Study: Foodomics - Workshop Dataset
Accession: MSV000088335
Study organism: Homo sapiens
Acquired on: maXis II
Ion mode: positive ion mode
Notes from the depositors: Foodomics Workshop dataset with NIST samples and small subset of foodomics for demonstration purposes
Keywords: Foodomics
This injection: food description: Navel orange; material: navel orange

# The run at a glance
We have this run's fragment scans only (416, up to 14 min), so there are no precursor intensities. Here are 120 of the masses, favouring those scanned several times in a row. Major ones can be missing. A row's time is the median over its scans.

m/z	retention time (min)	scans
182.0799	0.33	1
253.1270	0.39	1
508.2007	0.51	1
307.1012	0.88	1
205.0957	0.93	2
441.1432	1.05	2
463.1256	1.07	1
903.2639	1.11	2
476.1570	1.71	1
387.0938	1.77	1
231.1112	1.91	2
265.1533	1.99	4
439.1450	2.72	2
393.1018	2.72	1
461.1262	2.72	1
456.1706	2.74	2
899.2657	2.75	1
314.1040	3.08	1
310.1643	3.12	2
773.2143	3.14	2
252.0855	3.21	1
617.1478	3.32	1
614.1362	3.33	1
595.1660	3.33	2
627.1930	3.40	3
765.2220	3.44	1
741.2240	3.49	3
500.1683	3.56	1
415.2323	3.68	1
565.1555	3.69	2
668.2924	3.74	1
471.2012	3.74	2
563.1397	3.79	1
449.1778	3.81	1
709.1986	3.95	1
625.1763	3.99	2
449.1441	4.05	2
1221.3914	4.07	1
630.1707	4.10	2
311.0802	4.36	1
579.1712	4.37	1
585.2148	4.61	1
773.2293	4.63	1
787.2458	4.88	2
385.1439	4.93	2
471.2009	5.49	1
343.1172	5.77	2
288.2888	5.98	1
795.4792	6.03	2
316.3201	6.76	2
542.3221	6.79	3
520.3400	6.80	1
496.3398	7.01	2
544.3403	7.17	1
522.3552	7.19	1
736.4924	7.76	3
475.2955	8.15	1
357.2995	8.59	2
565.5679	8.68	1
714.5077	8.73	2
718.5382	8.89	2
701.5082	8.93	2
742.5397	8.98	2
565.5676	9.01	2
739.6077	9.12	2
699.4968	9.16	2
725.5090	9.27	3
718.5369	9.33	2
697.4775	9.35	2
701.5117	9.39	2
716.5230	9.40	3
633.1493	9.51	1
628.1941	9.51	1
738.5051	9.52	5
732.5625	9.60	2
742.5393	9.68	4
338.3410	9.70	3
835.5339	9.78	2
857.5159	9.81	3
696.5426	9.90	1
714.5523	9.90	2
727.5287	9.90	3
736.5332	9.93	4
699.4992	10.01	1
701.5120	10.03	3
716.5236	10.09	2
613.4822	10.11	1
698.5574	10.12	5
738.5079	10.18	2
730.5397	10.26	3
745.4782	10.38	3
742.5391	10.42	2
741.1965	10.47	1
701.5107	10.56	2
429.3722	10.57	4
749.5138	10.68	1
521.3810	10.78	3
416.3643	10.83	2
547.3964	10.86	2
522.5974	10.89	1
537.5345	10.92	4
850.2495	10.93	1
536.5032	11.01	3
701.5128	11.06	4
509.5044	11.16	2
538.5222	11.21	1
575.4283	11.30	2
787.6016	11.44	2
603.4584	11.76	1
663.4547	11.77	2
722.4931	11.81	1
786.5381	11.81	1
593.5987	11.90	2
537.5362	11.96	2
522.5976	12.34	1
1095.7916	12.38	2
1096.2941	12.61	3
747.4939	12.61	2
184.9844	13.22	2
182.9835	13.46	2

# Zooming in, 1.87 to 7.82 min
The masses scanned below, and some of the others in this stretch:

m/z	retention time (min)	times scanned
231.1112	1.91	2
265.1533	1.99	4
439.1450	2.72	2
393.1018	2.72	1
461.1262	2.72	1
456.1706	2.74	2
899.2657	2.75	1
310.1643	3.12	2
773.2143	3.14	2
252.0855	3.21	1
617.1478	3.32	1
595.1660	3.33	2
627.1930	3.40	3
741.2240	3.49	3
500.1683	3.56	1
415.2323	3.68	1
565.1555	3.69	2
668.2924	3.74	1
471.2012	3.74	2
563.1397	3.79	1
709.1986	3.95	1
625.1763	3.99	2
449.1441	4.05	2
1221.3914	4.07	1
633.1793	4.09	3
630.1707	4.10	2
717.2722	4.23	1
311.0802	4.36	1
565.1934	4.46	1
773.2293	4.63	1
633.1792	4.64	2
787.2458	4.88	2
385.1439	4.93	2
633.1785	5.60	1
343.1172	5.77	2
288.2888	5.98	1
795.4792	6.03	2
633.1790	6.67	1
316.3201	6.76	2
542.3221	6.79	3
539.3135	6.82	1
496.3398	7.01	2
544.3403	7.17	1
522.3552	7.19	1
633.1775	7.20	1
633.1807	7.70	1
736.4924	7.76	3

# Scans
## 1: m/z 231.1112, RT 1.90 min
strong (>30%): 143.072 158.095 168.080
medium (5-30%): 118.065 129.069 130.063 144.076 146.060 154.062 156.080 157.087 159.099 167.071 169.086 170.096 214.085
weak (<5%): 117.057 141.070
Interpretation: Neutral losses: C2H5NO2 (glycine) to 156.080. Diagnostic: 130.063 indolylmethyl (quinolinium). Neutral formula C13H14N2O2 ([M+H]+); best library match Tetrahydroharman-3-carboxylic acid, SMILES CC1NC(C(=O)O)Cc2c1[nH]c1ccccc21. (Alkaloids and derivatives / Harmala alkaloids)

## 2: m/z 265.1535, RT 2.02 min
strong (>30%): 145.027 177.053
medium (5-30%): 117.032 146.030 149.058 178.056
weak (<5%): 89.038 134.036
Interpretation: Characteristic ions: 177.053 feruloyl acylium. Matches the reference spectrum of Feruloylputrescine. Formula C14H20N2O3, ion [M+H]+, structure NCCCCNC(=O)C=Cc1ccc(O)c(OC)c1. Compound class: Phenylpropanoids and polyketides / Cinnamic acids and derivatives.

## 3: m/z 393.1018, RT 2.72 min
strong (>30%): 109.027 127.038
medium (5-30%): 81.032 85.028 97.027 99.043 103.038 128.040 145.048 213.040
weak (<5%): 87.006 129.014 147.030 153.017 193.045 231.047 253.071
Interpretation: Fragment formulas: 127.038 C6H7O3+, 109.027 C6H5O2+. Composition C15H21O12+; not identified further. (p = 0.98)

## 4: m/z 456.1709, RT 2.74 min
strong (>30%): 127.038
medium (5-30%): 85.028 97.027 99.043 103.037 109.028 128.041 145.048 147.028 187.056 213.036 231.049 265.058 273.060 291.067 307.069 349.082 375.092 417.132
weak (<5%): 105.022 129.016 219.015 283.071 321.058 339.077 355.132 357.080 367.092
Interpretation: Fragments: 231.049 C9H11O7+, 145.048 C6H9O4+, 127.038 C6H7O3+, 109.028 C6H5O2+. Likely formula C17H26O13 ([M+NH4]+, ion C17H30NO13+). (p = 0.96)

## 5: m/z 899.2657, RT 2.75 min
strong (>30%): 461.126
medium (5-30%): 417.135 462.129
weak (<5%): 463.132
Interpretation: Appears at about the same time as scan 4, and the two masses fit one molecule, C17H26O13, as [M+NH4]+ there and [2M+Na]+ here. That would make the ion C34H52NaO26+.

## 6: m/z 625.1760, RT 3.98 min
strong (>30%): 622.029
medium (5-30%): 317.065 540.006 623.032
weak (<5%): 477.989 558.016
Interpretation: Composition C28H33O16+; not identified further. Some main peaks are unassigned, so the spectrum may be mixed.

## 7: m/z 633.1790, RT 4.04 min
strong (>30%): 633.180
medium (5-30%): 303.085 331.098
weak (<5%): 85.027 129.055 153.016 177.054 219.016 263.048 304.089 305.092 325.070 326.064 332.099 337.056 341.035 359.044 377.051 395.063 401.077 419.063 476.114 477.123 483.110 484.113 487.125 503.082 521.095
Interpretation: Assigned product ions: 359.044 C10H15O14+, 303.085 C16H15O6+, 177.054 C10H9O3+, 153.016 C7H5O4+. Likely Neohesperidin, COc1ccc(C2CC(=O)c3c(O)cc(OC4OC(CO)C(O)C(O)C4OC4OC(C)C(O)C(O)C4O)cc3O2)cc1O or a close isomer (C28H34O15, [M+Na]+). (p = 0.88). Likely class: Flavonoids.
Chance of each structure for C28H34O15 [M+Na]+: Neohesperidin, COc1ccc(C2CC(=O)c3c(O)cc(OC4OC(CO)C(O)C(O)C4OC4OC(C)C(O)C(O)C4O)cc3O2)cc1O 10% | Hesperidin, COc1ccc(C2CC(=O)c3c(O)cc(OC4OC(COC5OC(C)C(O)C(O)C5O)C(O)C(O)C4O)cc3O2)cc1O 6% | COc1cc(C2CC(=O)c3c(O)cc(OC4OC(CO)C(O)C(O)C4OC4OC(C)C(O)C(O)C4O)cc3O2)ccc1O 6% | COc1ccc(C=CC(=O)c2c(O)cc(OC3OC(CO)C(O)C(O)C3OC3OC(C)C(O)C(O)C3O)cc2O)cc1O 6% | Clematin, COc1cc(C2CC(=O)c3c(O)cc(OC4OC(COC5OC(C)C(O)C(O)C5O)C(O)C(O)C4O)cc3O2)ccc1O 4% | not listed 68%

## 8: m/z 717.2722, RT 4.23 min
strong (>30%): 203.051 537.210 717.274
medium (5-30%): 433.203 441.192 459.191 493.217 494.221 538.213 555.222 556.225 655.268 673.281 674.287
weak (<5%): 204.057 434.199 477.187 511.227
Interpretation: Mass differences fit CO2 to 673.281. No formula scored well. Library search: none.

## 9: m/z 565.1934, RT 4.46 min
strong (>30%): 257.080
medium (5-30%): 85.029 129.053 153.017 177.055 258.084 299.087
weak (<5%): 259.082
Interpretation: Assigned product ions: 299.087 C17H15O5+, 257.080 C15H13O4+, 177.055 C10H9O3+, 153.017 C7H5O4+, 129.053 C6H9O3+. Tentatively CC1OC(OCC2OC(Oc3cc(O)c4c(c3)OC(c3ccccc3)CC4=O)C(O)C(O)C2O)C(O)C(O)C1O or a related isomer (C27H32O13, [M+H]+). (p = 0.52). Likely class: Flavonoids.
Chance of each structure for C27H32O13 [M+H]+: CC1OC(OCC2OC(Oc3cc(O)c4c(c3)OC(c3ccccc3)CC4=O)C(O)C(O)C2O)C(O)C(O)C1O 24% | Pinocembrin 7-rhamnosylglucoside, CC1OC(OC2C(Oc3cc(O)c4c(c3)OC(c3ccccc3)CC4=O)OC(CO)C(O)C2O)C(O)C(O)C1O 17% | CC1OC(OC2C(O)C(CO)OC(Oc3cc(O)c4c(c3)OC(c3ccccc3)CC4=O)C2O)C(O)C(O)C1O 4% | not listed 55%

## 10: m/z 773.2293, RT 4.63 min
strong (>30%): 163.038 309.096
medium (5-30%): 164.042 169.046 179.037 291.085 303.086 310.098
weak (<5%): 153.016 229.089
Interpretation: Tentatively COc1ccc(C2CC(=O)c3c(O)cc(OC4OC(COC5OC(C)C(O)C(O)C5O)C(O)C(OC(=O)C=Cc5ccc(O)c(O)c5)C4O)cc3O2)cc1O or a related isomer (C37H40O18, [M+H]+). (p = 0.51)

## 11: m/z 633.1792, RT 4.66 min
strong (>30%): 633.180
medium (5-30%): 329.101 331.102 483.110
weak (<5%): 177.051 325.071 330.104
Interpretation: Tentatively Hesperidin, COc1ccc(C2CC(=O)c3c(O)cc(OC4OC(COC5OC(C)C(O)C(O)C5O)C(O)C(O)C4O)cc3O2)cc1O or a related isomer (C28H34O15, [M+Na]+). (p = 0.65). Likely class: Flavonoids.
Chance of each structure for C28H34O15 [M+Na]+: Hesperidin, COc1ccc(C2CC(=O)c3c(O)cc(OC4OC(COC5OC(C)C(O)C(O)C5O)C(O)C(O)C4O)cc3O2)cc1O 23% | Neohesperidin, COc1ccc(C2CC(=O)c3c(O)cc(OC4OC(CO)C(O)C(O)C4OC4OC(C)C(O)C(O)C4O)cc3O2)cc1O 3% | not listed 74%

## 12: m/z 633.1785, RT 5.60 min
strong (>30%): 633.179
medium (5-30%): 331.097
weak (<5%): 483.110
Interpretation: Likely Hesperidin, COc1ccc(C2CC(=O)c3c(O)cc(OC4OC(COC5OC(C)C(O)C(O)C5O)C(O)C(O)C4O)cc3O2)cc1O or a close isomer (C28H34O15, [M+Na]+). (p = 0.72). Likely class: Flavonoids.
Chance of each structure for C28H34O15 [M+Na]+: Hesperidin, COc1ccc(C2CC(=O)c3c(O)cc(OC4OC(COC5OC(C)C(O)C(O)C5O)C(O)C(O)C4O)cc3O2)cc1O 9% | Clematin, COc1cc(C2CC(=O)c3c(O)cc(OC4OC(COC5OC(C)C(O)C(O)C5O)C(O)C(O)C4O)cc3O2)ccc1O 5% | Neohesperidin, COc1ccc(C2CC(=O)c3c(O)cc(OC4OC(CO)C(O)C(O)C4OC4OC(C)C(O)C(O)C4O)cc3O2)cc1O 3% | not listed 83%

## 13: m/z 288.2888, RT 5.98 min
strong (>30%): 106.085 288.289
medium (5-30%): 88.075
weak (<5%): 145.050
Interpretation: Fragment formulas: 106.085 C4H12NO2+, 88.075 C4H10NO+. Composition C17H38NO2+; not identified further. (p = 1.00)

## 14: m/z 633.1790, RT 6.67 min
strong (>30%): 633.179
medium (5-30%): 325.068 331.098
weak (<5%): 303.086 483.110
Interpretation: Likely Hesperidin, COc1ccc(C2CC(=O)c3c(O)cc(OC4OC(COC5OC(C)C(O)C(O)C5O)C(O)C(O)C4O)cc3O2)cc1O or a close isomer (C28H34O15, [M+Na]+). (p = 0.89). Likely class: Flavonoids.
Chance of each structure for C28H34O15 [M+Na]+: Hesperidin, COc1ccc(C2CC(=O)c3c(O)cc(OC4OC(COC5OC(C)C(O)C(O)C5O)C(O)C(O)C4O)cc3O2)cc1O 11% | Clematin, COc1cc(C2CC(=O)c3c(O)cc(OC4OC(COC5OC(C)C(O)C(O)C5O)C(O)C(O)C4O)cc3O2)ccc1O 9% | not listed 80%

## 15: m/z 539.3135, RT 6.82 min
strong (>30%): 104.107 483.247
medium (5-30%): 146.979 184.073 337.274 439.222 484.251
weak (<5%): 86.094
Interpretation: Mass differences fit C4H8 to 483.247. Low-mass fragments fit 104.107 C5H14NO+. Possible markers: 104.107 (choline). No formula scored well. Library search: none.

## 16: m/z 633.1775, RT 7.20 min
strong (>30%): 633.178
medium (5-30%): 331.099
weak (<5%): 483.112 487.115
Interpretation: Mass differences fit C6H10O4 to 487.115. Fragment formulas: 487.115 C22H24NaO11+, 483.112 C21H23O13+. Likely Hesperidin, COc1ccc(C2CC(=O)c3c(O)cc(OC4OC(COC5OC(C)C(O)C(O)C5O)C(O)C(O)C4O)cc3O2)cc1O or a close isomer (C28H34O15, [M+Na]+). (p = 0.89). Likely class: Flavonoids.
Chance of each structure for C28H34O15 [M+Na]+: Hesperidin, COc1ccc(C2CC(=O)c3c(O)cc(OC4OC(COC5OC(C)C(O)C(O)C5O)C(O)C(O)C4O)cc3O2)cc1O 21% | Clematin, COc1cc(C2CC(=O)c3c(O)cc(OC4OC(COC5OC(C)C(O)C(O)C5O)C(O)C(O)C4O)cc3O2)ccc1O 4% | Neohesperidin, COc1ccc(C2CC(=O)c3c(O)cc(OC4OC(CO)C(O)C(O)C4OC4OC(C)C(O)C(O)C4O)cc3O2)cc1O 4% | not listed 71%

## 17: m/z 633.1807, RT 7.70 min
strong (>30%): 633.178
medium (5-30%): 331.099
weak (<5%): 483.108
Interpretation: Likely Hesperidin, COc1ccc(C2CC(=O)c3c(O)cc(OC4OC(COC5OC(C)C(O)C(O)C5O)C(O)C(O)C4O)cc3O2)cc1O or a close isomer (C28H34O15, [M+Na]+). (p = 0.72). Likely class: Flavonoids.
Chance of each structure for C28H34O15 [M+Na]+: Hesperidin, COc1ccc(C2CC(=O)c3c(O)cc(OC4OC(COC5OC(C)C(O)C(O)C5O)C(O)C(O)C4O)cc3O2)cc1O 9% | Clematin, COc1cc(C2CC(=O)c3c(O)cc(OC4OC(COC5OC(C)C(O)C(O)C5O)C(O)C(O)C4O)cc3O2)ccc1O 5% | Neohesperidin, COc1ccc(C2CC(=O)c3c(O)cc(OC4OC(CO)C(O)C(O)C4OC4OC(C)C(O)C(O)C4O)cc3O2)cc1O 3% | not listed 83%

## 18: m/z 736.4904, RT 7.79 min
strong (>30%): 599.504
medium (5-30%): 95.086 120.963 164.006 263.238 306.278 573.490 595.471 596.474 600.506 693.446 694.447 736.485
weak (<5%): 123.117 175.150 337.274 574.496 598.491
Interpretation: Mass differences fit C2H8NO4P to 595.471. Assigned product ions: 693.446 C37H67NaO8P+, 306.278 C20H36NO+, 164.006 C2H8NNaO4P+, 95.086 C7H11+. Composition C39H72NNaO8P+; not identified further.

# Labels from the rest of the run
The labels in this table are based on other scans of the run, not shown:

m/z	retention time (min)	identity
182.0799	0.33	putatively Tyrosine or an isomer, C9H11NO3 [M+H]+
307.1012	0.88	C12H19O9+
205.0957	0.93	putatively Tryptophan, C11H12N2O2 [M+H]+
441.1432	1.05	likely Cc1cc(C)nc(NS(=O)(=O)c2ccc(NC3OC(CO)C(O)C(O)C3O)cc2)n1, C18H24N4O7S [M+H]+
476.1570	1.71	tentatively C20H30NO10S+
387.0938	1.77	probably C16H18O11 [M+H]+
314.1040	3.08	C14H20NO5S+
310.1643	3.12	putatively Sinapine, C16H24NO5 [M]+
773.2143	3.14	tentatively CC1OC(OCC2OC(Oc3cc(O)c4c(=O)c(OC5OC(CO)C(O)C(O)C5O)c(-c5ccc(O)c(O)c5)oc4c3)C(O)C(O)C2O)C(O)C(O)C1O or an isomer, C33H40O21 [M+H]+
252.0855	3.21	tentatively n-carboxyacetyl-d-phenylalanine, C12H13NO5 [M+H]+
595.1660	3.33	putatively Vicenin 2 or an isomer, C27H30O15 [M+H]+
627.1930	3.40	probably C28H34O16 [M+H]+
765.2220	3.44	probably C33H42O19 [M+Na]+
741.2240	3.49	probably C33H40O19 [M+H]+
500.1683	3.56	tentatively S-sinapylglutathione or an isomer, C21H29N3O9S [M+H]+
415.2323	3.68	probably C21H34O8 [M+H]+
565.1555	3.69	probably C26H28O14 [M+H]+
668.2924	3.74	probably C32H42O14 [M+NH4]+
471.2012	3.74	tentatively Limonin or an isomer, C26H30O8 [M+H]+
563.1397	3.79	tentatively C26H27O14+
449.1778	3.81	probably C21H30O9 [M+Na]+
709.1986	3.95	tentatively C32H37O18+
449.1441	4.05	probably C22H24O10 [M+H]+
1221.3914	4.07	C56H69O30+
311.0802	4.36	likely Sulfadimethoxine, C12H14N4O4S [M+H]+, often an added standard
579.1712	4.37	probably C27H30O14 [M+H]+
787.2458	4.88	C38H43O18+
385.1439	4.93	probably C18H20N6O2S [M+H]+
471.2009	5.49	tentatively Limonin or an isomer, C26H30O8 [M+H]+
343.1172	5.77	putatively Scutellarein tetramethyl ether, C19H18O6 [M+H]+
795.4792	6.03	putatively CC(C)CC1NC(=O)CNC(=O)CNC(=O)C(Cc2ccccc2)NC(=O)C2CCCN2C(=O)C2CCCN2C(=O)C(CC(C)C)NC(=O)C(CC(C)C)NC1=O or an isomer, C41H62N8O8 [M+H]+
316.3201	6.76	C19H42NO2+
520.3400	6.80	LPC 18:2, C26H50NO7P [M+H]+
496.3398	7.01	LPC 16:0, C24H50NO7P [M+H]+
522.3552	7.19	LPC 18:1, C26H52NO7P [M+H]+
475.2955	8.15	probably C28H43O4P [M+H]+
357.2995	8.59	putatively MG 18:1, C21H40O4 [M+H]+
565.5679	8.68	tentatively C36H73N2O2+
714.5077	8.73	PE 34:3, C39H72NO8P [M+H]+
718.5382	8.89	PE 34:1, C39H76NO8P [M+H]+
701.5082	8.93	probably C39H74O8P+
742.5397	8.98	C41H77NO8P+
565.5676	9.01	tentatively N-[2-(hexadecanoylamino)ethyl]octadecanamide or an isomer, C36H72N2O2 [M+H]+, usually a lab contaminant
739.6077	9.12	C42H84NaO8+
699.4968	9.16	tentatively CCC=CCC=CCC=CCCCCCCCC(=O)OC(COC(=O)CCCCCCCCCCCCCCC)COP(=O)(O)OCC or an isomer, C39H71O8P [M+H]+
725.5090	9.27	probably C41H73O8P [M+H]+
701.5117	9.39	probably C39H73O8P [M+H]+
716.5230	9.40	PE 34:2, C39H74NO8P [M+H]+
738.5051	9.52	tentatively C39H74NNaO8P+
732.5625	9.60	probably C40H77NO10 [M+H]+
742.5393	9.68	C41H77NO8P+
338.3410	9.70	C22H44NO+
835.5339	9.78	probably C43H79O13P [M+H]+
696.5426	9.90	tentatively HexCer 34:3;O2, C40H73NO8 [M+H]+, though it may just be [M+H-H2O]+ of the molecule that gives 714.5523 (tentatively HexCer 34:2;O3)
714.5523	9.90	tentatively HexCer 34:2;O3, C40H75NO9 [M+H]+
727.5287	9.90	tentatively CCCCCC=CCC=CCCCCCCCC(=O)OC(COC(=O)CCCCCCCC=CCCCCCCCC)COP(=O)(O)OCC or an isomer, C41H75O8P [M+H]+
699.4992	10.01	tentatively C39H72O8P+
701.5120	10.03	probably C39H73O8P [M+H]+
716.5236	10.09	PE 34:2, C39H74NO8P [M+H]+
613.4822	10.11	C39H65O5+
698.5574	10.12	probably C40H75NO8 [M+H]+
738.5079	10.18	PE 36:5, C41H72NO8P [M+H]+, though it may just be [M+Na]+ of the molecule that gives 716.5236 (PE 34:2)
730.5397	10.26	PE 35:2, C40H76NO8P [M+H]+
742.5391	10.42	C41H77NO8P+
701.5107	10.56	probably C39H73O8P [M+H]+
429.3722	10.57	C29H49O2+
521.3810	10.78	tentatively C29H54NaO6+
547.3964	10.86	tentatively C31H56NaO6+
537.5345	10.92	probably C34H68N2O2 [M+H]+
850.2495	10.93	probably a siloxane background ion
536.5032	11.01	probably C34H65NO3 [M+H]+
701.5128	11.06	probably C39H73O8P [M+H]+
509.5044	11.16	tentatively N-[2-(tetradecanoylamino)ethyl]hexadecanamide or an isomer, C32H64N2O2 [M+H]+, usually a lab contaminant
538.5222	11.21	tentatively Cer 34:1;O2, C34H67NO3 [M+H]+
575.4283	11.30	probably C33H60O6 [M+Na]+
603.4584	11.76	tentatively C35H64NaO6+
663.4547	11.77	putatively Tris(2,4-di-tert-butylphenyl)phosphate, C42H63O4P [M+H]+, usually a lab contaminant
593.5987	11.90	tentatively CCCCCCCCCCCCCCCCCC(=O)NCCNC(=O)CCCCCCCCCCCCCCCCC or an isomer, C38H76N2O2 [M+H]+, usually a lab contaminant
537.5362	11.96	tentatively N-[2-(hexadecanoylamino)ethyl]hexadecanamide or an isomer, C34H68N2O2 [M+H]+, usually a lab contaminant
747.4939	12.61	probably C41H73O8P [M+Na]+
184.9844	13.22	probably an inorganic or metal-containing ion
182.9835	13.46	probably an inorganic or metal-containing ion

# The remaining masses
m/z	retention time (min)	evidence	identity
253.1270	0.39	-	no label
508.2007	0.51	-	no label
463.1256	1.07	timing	probably [M+Na]+ of the molecule that gives 441.1432 (C18H24N4O7S)
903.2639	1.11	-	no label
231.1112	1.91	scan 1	putatively Tetrahydroharman-3-carboxylic acid, C13H14N2O2 [M+H]+
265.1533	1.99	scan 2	putatively Feruloylputrescine, C14H20N2O3 [M+H]+
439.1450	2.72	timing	probably [M+H]+ of the molecule that gives 456.1706 (C17H26O13)
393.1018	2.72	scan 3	C15H21O12+
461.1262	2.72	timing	probably [M+Na]+ of the molecule that gives 456.1706 (C17H26O13)
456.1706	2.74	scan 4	probably C17H26O13 [M+NH4]+
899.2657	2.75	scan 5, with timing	probably [2M+Na]+ of the molecule that gives 456.1706 (C17H26O13)
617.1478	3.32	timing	probably [M+Na]+ of the molecule that gives 595.1660 (putatively Vicenin 2 or an isomer)
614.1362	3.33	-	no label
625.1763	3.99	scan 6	probably C28H33O16+ (the spectrum may be mixed)
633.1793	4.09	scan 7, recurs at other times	likely Neohesperidin or an isomer, C28H34O15 [M+Na]+ (perhaps background, or a peak's tail)
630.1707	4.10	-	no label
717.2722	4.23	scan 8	no label
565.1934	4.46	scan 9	tentatively CC1OC(OCC2OC(Oc3cc(O)c4c(c3)OC(c3ccccc3)CC4=O)C(O)C(O)C2O)C(O)C(O)C1O or an isomer, C27H32O13 [M+H]+
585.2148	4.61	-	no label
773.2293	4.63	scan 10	tentatively COc1ccc(C2CC(=O)c3c(O)cc(OC4OC(COC5OC(C)C(O)C(O)C5O)C(O)C(OC(=O)C=Cc5ccc(O)c(O)c5)C4O)cc3O2)cc1O or an isomer, C37H40O18 [M+H]+
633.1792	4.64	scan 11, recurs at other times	tentatively Hesperidin or an isomer, C28H34O15 [M+Na]+ (perhaps background, or a peak's tail)
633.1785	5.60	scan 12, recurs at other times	likely Hesperidin or an isomer, C28H34O15 [M+Na]+ (perhaps background, or a peak's tail)
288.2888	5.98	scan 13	C17H38NO2+
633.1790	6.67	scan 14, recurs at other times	likely Hesperidin or an isomer, C28H34O15 [M+Na]+ (perhaps background, or a peak's tail)
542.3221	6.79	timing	probably [M+Na]+ of the molecule that gives 520.3400 (LPC 18:2)
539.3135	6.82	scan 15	no label
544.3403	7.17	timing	probably [M+Na]+ of the molecule that gives 522.3552 (LPC 18:1)
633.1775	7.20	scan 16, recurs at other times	likely Hesperidin or an isomer, C28H34O15 [M+Na]+ (perhaps background, or a peak's tail)
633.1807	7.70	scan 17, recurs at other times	likely Hesperidin or an isomer, C28H34O15 [M+Na]+ (perhaps background, or a peak's tail)
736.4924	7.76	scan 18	probably C39H72NNaO8P+
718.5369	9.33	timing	probably [M+NH4]+ of the molecule that gives 701.5117 (C39H73O8P)
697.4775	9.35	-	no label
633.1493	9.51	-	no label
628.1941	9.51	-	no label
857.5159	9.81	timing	probably [M+Na]+ of the molecule that gives 835.5339 (C43H79O13P)
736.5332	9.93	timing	probably [M+Na]+ of the molecule that gives 714.5523 (tentatively HexCer 34:2;O3)
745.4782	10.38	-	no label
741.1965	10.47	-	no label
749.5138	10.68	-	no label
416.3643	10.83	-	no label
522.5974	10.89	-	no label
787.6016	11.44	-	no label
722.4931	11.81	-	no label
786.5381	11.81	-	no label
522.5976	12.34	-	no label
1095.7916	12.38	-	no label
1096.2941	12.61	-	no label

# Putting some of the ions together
- At 1.05 min, 2 masses probably come from one molecule, likely Cc1cc(C)nc(NS(=O)(=O)c2ccc(NC3OC(CO)C(O)C(O)C3O)cc2)n1 (C18H24N4O7S): 441.1432 [M+H]+ and 463.1256 [M+Na]+.
- At 2.74 min, 4 masses probably come from one molecule, C17H26O13: 456.1706 [M+NH4]+, 439.1450 [M+H]+, 461.1262 [M+Na]+ and 899.2657 [2M+Na]+.
- At 3.33 min, 2 masses probably come from one molecule, putatively Vicenin 2 or an isomer (C27H30O15): 595.1660 [M+H]+ and 617.1478 [M+Na]+.
- At 6.80 min, 2 masses probably come from one molecule, LPC 18:2 (C26H50NO7P): 520.3400 [M+H]+ and 542.3221 [M+Na]+.
- At 7.19 min, 2 masses probably come from one molecule, LPC 18:1 (C26H52NO7P): 522.3552 [M+H]+ and 544.3403 [M+Na]+.
- At 9.39 min, 2 masses probably come from one molecule, C39H73O8P: 701.5117 [M+H]+ and 718.5369 [M+NH4]+.
- At 9.78 min, 2 masses probably come from one molecule, C43H79O13P: 835.5339 [M+H]+ and 857.5159 [M+Na]+.
- At 9.90 min, 2 masses probably come from one molecule, tentatively HexCer 34:2;O3 (C40H75NO9): 714.5523 [M+H]+ and 736.5332 [M+Na]+.